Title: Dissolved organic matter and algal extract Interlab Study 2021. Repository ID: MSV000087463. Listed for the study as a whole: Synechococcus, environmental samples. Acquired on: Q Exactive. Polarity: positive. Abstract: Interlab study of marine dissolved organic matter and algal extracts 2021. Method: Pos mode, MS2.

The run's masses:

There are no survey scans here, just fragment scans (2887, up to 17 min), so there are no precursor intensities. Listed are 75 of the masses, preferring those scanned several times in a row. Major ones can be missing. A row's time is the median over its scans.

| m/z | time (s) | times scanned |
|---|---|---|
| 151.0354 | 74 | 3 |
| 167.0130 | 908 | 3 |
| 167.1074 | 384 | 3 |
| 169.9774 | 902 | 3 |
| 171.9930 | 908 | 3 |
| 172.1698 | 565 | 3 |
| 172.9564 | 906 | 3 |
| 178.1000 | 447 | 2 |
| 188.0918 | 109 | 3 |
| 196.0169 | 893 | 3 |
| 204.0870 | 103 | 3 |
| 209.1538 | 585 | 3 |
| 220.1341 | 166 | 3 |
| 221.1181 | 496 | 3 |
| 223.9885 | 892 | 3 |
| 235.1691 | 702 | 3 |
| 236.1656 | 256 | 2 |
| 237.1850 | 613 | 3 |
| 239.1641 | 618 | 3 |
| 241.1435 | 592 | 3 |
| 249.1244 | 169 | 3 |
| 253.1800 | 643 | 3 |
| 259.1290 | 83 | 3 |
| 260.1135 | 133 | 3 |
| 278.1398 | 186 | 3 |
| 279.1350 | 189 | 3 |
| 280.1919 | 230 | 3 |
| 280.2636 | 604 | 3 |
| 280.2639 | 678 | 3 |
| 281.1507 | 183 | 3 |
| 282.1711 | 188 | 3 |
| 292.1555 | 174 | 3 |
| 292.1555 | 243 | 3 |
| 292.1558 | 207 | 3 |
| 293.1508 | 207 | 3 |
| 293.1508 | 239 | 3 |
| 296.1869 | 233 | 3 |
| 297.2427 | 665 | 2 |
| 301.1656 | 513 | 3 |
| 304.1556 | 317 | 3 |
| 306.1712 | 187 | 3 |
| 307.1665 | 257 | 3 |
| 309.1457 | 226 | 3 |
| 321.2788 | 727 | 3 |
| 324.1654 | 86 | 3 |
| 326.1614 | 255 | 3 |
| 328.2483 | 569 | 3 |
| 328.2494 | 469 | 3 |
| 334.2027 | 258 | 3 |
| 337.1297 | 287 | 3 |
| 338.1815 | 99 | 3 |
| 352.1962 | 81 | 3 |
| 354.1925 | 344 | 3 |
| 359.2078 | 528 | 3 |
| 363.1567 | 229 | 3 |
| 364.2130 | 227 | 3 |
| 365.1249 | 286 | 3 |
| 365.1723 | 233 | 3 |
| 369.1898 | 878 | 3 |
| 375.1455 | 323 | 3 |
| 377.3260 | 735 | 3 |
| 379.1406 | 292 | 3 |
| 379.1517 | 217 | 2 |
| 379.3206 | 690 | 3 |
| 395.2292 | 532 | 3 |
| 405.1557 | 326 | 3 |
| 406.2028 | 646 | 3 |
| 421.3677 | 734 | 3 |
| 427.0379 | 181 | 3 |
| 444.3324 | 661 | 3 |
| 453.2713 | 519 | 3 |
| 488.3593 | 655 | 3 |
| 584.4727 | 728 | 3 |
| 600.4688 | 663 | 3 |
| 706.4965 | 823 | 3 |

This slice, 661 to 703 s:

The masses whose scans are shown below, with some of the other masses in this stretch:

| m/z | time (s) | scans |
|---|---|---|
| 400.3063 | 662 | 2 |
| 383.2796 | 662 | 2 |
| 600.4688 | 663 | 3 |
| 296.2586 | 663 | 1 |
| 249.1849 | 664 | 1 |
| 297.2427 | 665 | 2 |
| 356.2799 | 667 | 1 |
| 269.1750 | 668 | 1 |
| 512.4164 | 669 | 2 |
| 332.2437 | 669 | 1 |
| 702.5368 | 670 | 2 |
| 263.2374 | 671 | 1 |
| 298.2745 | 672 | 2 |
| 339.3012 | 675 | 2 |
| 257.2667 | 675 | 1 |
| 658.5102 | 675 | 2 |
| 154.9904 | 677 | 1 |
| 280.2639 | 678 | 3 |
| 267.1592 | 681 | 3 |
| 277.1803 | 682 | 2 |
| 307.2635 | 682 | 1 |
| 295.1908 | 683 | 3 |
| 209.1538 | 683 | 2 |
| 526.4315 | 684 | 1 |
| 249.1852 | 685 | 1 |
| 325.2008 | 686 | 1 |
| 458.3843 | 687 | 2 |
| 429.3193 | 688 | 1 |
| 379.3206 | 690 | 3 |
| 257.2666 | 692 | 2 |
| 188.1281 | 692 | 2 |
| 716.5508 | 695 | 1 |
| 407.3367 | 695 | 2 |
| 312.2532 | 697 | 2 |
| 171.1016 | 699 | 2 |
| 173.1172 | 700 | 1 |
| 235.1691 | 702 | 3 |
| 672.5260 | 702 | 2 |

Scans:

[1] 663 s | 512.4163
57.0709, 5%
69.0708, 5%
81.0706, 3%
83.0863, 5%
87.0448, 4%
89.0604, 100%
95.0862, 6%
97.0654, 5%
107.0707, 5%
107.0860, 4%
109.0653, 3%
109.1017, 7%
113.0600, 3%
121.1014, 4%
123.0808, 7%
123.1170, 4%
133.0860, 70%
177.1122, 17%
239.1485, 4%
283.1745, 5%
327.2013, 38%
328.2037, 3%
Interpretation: Likely formula C26H54O8 ([M+NH4]+, ion C26H58NO8+). Likely class: Organooxygen compounds.
Assigned peaks: 57.0709 C4H9+; 69.0708 C5H9+; 83.0863 C6H11+; 89.0604 C4H9O2+; 95.0862 C7H11+; 97.0654 C6H9O+; 107.0707 C4H11O3+; 109.1017 C8H13+; 177.1122 C8H17O4+; 239.1485 C10H23O6+; 283.1745 C12H27O7+; 327.2013 C14H31O8+

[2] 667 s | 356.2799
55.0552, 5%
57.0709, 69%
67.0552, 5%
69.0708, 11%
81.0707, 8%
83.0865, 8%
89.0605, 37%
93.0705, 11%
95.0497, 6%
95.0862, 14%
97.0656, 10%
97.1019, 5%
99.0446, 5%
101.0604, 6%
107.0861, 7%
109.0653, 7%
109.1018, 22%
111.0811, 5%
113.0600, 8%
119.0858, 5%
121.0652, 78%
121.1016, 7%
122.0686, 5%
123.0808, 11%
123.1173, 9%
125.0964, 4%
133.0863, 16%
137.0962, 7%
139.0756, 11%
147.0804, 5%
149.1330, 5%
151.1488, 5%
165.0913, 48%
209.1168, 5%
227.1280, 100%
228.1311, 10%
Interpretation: Tentatively CC(C)(C)CC(C)(C)c1ccc(OCCOCCOCCO)cc1 (C20H34O4, [M+NH4]+).
Assigned peaks: 55.0552 C4H7+; 57.0709 C4H9+; 67.0552 C5H7+; 69.0708 C5H9+; 81.0707 C6H9+; 83.0865 C6H11+; 93.0705 C7H9+; 95.0497 C6H7O+; 95.0862 C7H11+; 97.0656 C6H9O+; 97.1019 C7H13+; 99.0446 C5H7O2+; 101.0604 C5H9O2+; 107.0861 C8H11+; 109.0653 C7H9O+; 109.1018 C8H13+; 111.0811 C7H11O+; 113.0600 C6H9O2+; 119.0858 C9H11+; 121.0652 C8H9O+; 123.1173 C9H15+; 125.0964 C8H13O+; 139.0756 C8H11O2+; 147.0804 C10H11O+; 149.1330 C11H17+; 151.1488 C11H19+; 165.0913 C10H13O2+; 227.1280 C12H19O4+
Possible structures for C20H34O4 [M+NH4]+ (probability): CC(C)(C)CC(C)(C)c1ccc(OCCOCCOCCO)cc1, p=0.70; none of these, p=0.30

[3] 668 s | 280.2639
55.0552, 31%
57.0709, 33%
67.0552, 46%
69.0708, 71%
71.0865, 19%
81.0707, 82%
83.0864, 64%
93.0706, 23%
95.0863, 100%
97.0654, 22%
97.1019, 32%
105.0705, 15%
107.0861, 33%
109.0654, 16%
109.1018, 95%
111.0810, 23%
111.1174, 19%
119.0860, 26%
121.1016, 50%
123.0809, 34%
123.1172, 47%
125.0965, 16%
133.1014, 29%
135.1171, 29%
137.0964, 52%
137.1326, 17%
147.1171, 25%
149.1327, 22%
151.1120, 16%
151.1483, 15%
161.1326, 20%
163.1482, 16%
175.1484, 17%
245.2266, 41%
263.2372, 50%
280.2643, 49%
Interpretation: A weak lead: FA 18:2 amide, C18H33NO, [M+H]+.
Assigned peaks: 55.0552 C4H7+; 57.0709 C4H9+; 67.0552 C5H7+; 69.0708 C5H9+; 71.0865 C5H11+; 81.0707 C6H9+; 83.0864 C6H11+; 93.0706 C7H9+; 95.0863 C7H11+; 97.0654 C6H9O+; 97.1019 C7H13+; 105.0705 C8H9+; 107.0861 C8H11+; 109.0654 C7H9O+; 109.1018 C8H13+; 111.0810 C7H11O+; 111.1174 C8H15+; 119.0860 C9H11+; 123.1172 C9H15+; 125.0965 C8H13O+; 135.1171 C10H15+; 137.1326 C10H17+; 147.1171 C11H15+; 149.1327 C11H17+; 151.1120 C10H15O+; 151.1483 C11H19+; 163.1482 C12H19+; 245.2266 C18H29+; 263.2372 C18H31O+; 280.2643 C18H34NO+ (precursor)

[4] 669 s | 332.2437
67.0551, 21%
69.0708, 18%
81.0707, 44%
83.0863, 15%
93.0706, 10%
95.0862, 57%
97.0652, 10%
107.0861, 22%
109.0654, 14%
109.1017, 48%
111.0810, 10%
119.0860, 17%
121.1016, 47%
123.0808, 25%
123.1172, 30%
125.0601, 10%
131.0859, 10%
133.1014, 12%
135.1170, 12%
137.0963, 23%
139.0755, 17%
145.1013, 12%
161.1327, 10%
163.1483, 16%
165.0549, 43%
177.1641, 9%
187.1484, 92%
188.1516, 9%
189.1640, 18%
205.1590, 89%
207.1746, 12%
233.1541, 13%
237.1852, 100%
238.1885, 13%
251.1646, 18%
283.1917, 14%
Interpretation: Likely formula C17H30O5 ([M+NH4]+, ion C17H34NO5+).
Assigned peaks: 67.0551 C5H7+; 69.0708 C5H9+; 81.0707 C6H9+; 83.0863 C6H11+; 93.0706 C7H9+; 95.0862 C7H11+; 97.0652 C6H9O+; 107.0861 C8H11+; 109.0654 C7H9O+; 109.1017 C8H13+; 111.0810 C7H11O+; 119.0860 C9H11+; 123.1172 C9H15+; 125.0601 C7H9O2+; 131.0859 C10H11+; 135.1170 C10H15+; 139.0755 C8H11O2+; 145.1013 C11H13+; 161.1327 C12H17+; 163.1483 C12H19+; 165.0549 C9H9O3+; 177.1641 C13H21+; 187.1484 C14H19+; 189.1640 C14H21+; 205.1590 C14H21O+; 207.1746 C14H23O+; 233.1541 C15H21O2+; 237.1852 C15H25O2+; 251.1646 C15H23O3+; 283.1917 C16H27O4+

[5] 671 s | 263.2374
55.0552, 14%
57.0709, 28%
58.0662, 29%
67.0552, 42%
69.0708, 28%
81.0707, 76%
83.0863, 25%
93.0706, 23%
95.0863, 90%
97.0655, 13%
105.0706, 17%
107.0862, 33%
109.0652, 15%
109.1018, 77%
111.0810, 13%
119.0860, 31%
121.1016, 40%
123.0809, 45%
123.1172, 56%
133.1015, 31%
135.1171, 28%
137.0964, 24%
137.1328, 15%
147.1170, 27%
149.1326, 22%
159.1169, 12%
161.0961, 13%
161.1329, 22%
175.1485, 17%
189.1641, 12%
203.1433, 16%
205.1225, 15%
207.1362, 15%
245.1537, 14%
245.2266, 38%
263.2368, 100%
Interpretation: Best ion formula, uncertain: C18H31O+.
Assigned peaks: 55.0552 C4H7+; 57.0709 C4H9+; 67.0552 C5H7+; 69.0708 C5H9+; 81.0707 C6H9+; 83.0863 C6H11+; 93.0706 C7H9+; 95.0863 C7H11+; 97.0655 C6H9O+; 105.0706 C8H9+; 107.0862 C8H11+; 109.0652 C7H9O+; 109.1018 C8H13+; 111.0810 C7H11O+; 119.0860 C9H11+; 123.1172 C9H15+; 135.1171 C10H15+; 137.1328 C10H17+; 147.1170 C11H15+; 149.1326 C11H17+; 161.1329 C12H17+; 175.1485 C13H19+; 189.1641 C14H21+; 245.2266 C18H29+; 263.2368 C18H31O+ (precursor)

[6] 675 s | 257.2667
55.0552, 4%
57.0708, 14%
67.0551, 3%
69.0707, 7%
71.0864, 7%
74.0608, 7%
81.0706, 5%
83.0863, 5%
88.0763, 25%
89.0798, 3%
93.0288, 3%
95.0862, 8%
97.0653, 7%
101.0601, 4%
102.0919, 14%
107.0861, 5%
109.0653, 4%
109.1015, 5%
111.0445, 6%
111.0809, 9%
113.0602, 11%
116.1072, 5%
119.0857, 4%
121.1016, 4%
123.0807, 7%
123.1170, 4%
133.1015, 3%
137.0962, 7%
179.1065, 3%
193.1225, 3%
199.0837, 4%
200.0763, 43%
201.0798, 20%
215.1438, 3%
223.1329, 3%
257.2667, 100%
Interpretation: Best ion formula, uncertain: C16H34NO+. The selected precursor is its M+1 isotope peak.

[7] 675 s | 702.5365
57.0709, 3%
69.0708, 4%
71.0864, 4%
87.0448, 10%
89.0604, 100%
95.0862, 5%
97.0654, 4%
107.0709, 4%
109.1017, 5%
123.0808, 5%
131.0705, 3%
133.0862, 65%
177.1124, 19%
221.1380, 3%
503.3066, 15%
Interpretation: Likely formula C35H72O12 ([M+NH4]+, ion C35H76NO12+).
Assigned peaks: 87.0448 C4H7O2+; 89.0604 C4H9O2+; 95.0862 C7H11+; 97.0654 C6H9O+; 107.0709 C4H11O3+; 109.1017 C8H13+; 177.1124 C8H17O4+; 503.3066 C22H47O12+
Possible structures for C35H72O12 [M+NH4]+ (probability): CCCCCCCCCCCCCOCCOCCOCCOCCOCCOCCOCCOCCOCCOCCOCCO, p=0.46; CC(C)CCCCCCCCCCOCCOCCOCCOCCOCCOCCOCCOCCOCCOCCOCCO, p=0.04; none of these, p=0.50

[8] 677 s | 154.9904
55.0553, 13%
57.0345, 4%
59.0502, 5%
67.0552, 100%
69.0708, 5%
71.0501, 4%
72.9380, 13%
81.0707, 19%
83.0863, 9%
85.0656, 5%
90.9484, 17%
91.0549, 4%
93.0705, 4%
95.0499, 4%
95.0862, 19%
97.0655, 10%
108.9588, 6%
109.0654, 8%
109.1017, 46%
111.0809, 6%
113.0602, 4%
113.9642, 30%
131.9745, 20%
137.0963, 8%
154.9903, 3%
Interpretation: Probably not a sample metabolite as such: iron adduct ion, FeC4H7N2O+.

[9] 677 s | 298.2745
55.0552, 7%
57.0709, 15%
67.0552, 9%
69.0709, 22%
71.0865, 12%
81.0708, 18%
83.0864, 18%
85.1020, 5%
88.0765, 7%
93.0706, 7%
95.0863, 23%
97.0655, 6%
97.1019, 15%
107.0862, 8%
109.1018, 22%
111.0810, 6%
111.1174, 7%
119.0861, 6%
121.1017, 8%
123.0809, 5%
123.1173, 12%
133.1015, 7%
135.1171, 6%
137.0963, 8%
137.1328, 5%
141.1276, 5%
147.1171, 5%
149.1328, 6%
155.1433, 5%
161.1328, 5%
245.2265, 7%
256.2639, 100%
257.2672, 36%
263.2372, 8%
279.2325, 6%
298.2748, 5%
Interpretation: Composition C18H36NO2+; not identified further.
Assigned peaks: 55.0552 C4H7+; 57.0709 C4H9+; 67.0552 C5H7+; 69.0709 C5H9+; 71.0865 C5H11+; 81.0708 C6H9+; 83.0864 C6H11+; 85.1020 C6H13+; 93.0706 C7H9+; 95.0863 C7H11+; 97.0655 C6H9O+; 97.1019 C7H13+; 107.0862 C8H11+; 109.1018 C8H13+; 111.0810 C7H11O+; 111.1174 C8H15+; 119.0861 C9H11+; 123.1173 C9H15+; 135.1171 C10H15+; 137.1328 C10H17+; 141.1276 C9H17O+; 147.1171 C11H15+; 149.1328 C11H17+; 155.1433 C10H19O+; 161.1328 C12H17+; 245.2265 C18H29+; 256.2639 C16H34NO+; 263.2372 C18H31O+; 298.2748 C18H36NO2+ (precursor)

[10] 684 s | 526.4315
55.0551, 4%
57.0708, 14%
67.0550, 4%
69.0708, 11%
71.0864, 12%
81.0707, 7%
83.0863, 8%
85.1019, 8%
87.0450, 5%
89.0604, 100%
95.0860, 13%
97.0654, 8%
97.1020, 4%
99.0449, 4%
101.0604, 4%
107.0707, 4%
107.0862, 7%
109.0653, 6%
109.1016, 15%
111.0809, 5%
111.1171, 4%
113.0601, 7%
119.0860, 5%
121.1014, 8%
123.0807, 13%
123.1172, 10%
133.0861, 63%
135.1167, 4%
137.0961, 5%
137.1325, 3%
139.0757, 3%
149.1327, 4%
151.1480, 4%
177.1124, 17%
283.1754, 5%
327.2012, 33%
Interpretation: Likely formula C27H56O8 ([M+NH4]+, ion C27H60NO8+). Likely class: Organooxygen compounds. This scan alone may not settle the call.
Assigned peaks: 57.0708 C4H9+; 67.0550 C5H7+; 69.0708 C5H9+; 71.0864 C5H11+; 81.0707 C6H9+; 83.0863 C6H11+; 85.1019 C6H13+; 87.0450 C4H7O2+; 95.0860 C7H11+; 97.0654 C6H9O+; 97.1020 C7H13+; 99.0449 C5H7O2+; 101.0604 C5H9O2+; 107.0707 C4H11O3+; 107.0862 C8H11+; 109.0653 C7H9O+; 109.1016 C8H13+; 111.0809 C7H11O+; 113.0601 C6H9O2+; 119.0860 C9H11+; 123.1172 C9H15+; 149.1327 C11H17+; 283.1754 C12H27O7+; 327.2012 C14H31O8+
Possible structures for C27H56O8 [M+NH4]+ (probability): CCCCCCCCCCCCCOCCOCCOCCOCCOCCOCCOCCO, p=0.17; CCCCCCCCCCCC(C)OCCOCCOCCOCCOCCOCCOCCO (in silico), p=0.09; none of these, p=0.74

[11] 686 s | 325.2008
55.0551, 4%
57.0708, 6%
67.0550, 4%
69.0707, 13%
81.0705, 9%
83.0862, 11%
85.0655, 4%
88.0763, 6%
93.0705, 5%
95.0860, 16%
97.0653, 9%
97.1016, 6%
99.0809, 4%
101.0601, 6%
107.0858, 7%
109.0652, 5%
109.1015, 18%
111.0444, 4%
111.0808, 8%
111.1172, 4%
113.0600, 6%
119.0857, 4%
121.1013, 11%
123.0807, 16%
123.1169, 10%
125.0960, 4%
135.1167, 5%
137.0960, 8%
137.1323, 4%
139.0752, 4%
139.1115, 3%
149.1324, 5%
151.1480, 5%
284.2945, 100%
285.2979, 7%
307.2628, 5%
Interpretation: By mass alone: 97.1016 C7H13+, 88.0763 C4H10NO+, 83.0862 C6H11+, 69.0707 C5H9+, 57.0708 C4H9+.

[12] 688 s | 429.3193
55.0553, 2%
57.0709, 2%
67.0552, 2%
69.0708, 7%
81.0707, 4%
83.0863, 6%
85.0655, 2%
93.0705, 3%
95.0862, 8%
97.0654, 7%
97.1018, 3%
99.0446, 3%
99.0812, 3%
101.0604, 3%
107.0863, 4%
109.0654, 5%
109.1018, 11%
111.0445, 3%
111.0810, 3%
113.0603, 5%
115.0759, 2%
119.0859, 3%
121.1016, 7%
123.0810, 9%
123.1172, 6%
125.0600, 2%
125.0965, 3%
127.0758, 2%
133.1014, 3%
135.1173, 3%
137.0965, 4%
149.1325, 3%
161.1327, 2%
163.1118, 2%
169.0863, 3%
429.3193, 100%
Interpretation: Tentatively Laureth-5, CCCCCCCCCCCCOCCOCCOCCOCCOCCO or a related isomer (C22H46O6, [M+Na]+). Likely class: Organooxygen compounds. Another ion of the same compound would help confirm this.
Assigned peaks: 55.0553 C4H7+; 57.0709 C4H9+; 67.0552 C5H7+; 69.0708 C5H9+; 81.0707 C6H9+; 83.0863 C6H11+; 85.0655 C5H9O+; 93.0705 C7H9+; 95.0862 C7H11+; 97.0654 C6H9O+; 97.1018 C7H13+; 99.0446 C5H7O2+; 99.0812 C6H11O+; 101.0604 C5H9O2+; 107.0863 C8H11+; 109.0654 C7H9O+; 109.1018 C8H13+; 111.0445 C6H7O2+; 111.0810 C7H11O+; 113.0603 C6H9O2+; 115.0759 C6H11O2+; 119.0859 C9H11+; 123.1172 C9H15+; 125.0600 C7H9O2+; 125.0965 C8H13O+; 127.0758 C7H11O2+; 135.1173 C10H15+; 161.1327 C12H17+; 169.0863 C9H13O3+; 429.3193 C22H46NaO6+ (precursor)

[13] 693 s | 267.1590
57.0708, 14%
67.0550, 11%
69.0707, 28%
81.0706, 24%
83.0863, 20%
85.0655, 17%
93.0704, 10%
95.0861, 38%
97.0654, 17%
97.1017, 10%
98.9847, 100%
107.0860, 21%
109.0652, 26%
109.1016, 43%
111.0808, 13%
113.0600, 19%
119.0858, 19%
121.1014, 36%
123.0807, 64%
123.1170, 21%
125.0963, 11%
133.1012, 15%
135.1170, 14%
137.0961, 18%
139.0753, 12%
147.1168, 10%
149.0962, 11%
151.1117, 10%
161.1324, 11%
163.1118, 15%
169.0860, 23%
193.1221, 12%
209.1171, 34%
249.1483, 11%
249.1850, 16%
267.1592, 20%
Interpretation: Composition C15H23O4+; not identified further.
Assigned peaks: 57.0708 C4H9+; 67.0550 C5H7+; 69.0707 C5H9+; 81.0706 C6H9+; 83.0863 C6H11+; 85.0655 C5H9O+; 93.0704 C7H9+; 95.0861 C7H11+; 97.0654 C6H9O+; 97.1017 C7H13+; 107.0860 C8H11+; 109.0652 C7H9O+; 109.1016 C8H13+; 111.0808 C7H11O+; 113.0600 C6H9O2+; 119.0858 C9H11+; 123.1170 C9H15+; 125.0963 C8H13O+; 135.1170 C10H15+; 139.0753 C8H11O2+; 147.1168 C11H15+; 149.0962 C10H13O+; 151.1117 C10H15O+; 161.1324 C12H17+; 163.1118 C11H15O+; 169.0860 C9H13O3+; 193.1221 C12H17O2+; 209.1171 C12H17O3+; 249.1483 C15H21O3+; 267.1592 C15H23O4+ (precursor)

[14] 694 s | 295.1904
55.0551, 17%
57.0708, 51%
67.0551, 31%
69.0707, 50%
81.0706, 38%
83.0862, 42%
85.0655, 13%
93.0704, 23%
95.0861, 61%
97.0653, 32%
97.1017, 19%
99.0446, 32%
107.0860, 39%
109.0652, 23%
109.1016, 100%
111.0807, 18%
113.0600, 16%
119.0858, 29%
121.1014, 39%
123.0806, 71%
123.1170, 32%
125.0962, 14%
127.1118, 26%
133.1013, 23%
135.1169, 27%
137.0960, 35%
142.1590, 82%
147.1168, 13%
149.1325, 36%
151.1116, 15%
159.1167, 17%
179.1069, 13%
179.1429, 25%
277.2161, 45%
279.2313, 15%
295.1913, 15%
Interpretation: Best ion formula, uncertain: C17H27O4+.
Assigned peaks: 55.0551 C4H7+; 57.0708 C4H9+; 67.0551 C5H7+; 69.0707 C5H9+; 81.0706 C6H9+; 83.0862 C6H11+; 85.0655 C5H9O+; 93.0704 C7H9+; 95.0861 C7H11+; 97.0653 C6H9O+; 97.1017 C7H13+; 99.0446 C5H7O2+; 107.0860 C8H11+; 109.0652 C7H9O+; 109.1016 C8H13+; 111.0807 C7H11O+; 113.0600 C6H9O2+; 119.0858 C9H11+; 123.1170 C9H15+; 125.0962 C8H13O+; 127.1118 C8H15O+; 135.1169 C10H15+; 147.1168 C11H15+; 149.1325 C11H17+; 151.1116 C10H15O+; 159.1167 C12H15+; 179.1069 C11H15O2+; 179.1429 C12H19O+; 295.1913 C17H27O4+ (precursor)

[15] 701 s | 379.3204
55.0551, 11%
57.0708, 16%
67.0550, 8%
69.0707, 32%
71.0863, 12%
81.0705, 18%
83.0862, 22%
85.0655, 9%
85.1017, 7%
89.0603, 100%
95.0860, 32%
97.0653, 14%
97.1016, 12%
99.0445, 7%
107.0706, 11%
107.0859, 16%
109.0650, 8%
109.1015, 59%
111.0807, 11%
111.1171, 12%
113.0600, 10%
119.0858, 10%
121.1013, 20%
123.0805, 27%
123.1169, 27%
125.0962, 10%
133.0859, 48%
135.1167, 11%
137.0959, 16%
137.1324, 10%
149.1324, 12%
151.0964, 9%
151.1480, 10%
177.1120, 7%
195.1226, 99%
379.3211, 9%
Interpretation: By mass alone: 111.1171 C8H15+, 97.1016 C7H13+, 89.0603 C4H9O2+, 85.1017 C6H13+, 83.0862 C6H11+, 71.0863 C5H11+, 69.0707 C5H9+, 67.0550 C5H7+, 57.0708 C4H9+, 55.0551 C4H7+.

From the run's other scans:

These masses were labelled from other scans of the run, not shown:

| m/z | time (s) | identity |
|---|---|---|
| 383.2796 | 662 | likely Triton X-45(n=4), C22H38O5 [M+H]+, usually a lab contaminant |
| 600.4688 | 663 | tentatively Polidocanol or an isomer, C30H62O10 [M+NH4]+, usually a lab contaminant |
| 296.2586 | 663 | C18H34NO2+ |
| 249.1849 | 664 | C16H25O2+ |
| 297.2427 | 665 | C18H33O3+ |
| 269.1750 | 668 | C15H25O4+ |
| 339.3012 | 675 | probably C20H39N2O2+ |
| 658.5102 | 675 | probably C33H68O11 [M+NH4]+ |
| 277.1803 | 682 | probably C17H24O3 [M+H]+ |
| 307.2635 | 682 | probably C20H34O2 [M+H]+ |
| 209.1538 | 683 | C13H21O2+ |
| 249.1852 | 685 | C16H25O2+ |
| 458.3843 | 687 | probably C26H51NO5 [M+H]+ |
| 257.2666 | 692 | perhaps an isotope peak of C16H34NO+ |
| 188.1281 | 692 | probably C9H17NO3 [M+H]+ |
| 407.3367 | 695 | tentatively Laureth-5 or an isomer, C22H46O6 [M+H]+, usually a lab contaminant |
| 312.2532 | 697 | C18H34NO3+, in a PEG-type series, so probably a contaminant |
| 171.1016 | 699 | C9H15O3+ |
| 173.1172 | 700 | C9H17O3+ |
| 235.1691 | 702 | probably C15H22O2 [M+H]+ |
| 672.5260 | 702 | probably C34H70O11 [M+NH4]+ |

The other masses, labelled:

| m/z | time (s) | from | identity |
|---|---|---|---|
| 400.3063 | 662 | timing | probably [M+NH4]+ of the molecule that gives 383.2796 (likely Triton X-45(n=4)), usually a lab contaminant |
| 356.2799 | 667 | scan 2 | tentatively CC(C)(C)CC(C)(C)c1ccc(OCCOCCOCCO)cc1, C20H34O4 [M+NH4]+, usually a lab contaminant |
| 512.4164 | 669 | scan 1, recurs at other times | probably C26H54O8 [M+NH4]+ (perhaps background, or a peak's tail) |
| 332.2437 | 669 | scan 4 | probably C17H30O5 [M+NH4]+ |
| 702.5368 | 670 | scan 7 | probably C35H72O12 [M+NH4]+ |
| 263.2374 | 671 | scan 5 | tentatively C18H31O+ |
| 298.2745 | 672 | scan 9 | C18H36NO2+ |
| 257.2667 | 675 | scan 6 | perhaps an isotope peak of C16H34NO+ |
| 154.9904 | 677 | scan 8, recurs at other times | probably an iron adduct ion (perhaps background, or a peak's tail) |
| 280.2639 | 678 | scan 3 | tentatively FA 18:2 amide, C18H33NO [M+H]+ |
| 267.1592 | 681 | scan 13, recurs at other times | C15H23O4+ (perhaps background, or a peak's tail) |
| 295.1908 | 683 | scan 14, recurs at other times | tentatively C17H27O4+ (perhaps background, or a peak's tail) |
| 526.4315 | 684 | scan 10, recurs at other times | probably C27H56O8 [M+NH4]+ (perhaps background, or a peak's tail) |
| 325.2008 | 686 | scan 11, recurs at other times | unknown (perhaps background, or a peak's tail) |
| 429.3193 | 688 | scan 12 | tentatively Laureth-5 or an isomer, C22H46O6 [M+Na]+, usually a lab contaminant |
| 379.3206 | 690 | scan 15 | unknown |
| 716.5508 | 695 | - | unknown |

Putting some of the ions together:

- At 662 s, 2 masses probably come from one molecule, likely Triton X-45(n=4) (C22H38O5), usually a lab contaminant: 383.2796 [M+H]+ and 400.3063 [M+NH4]+.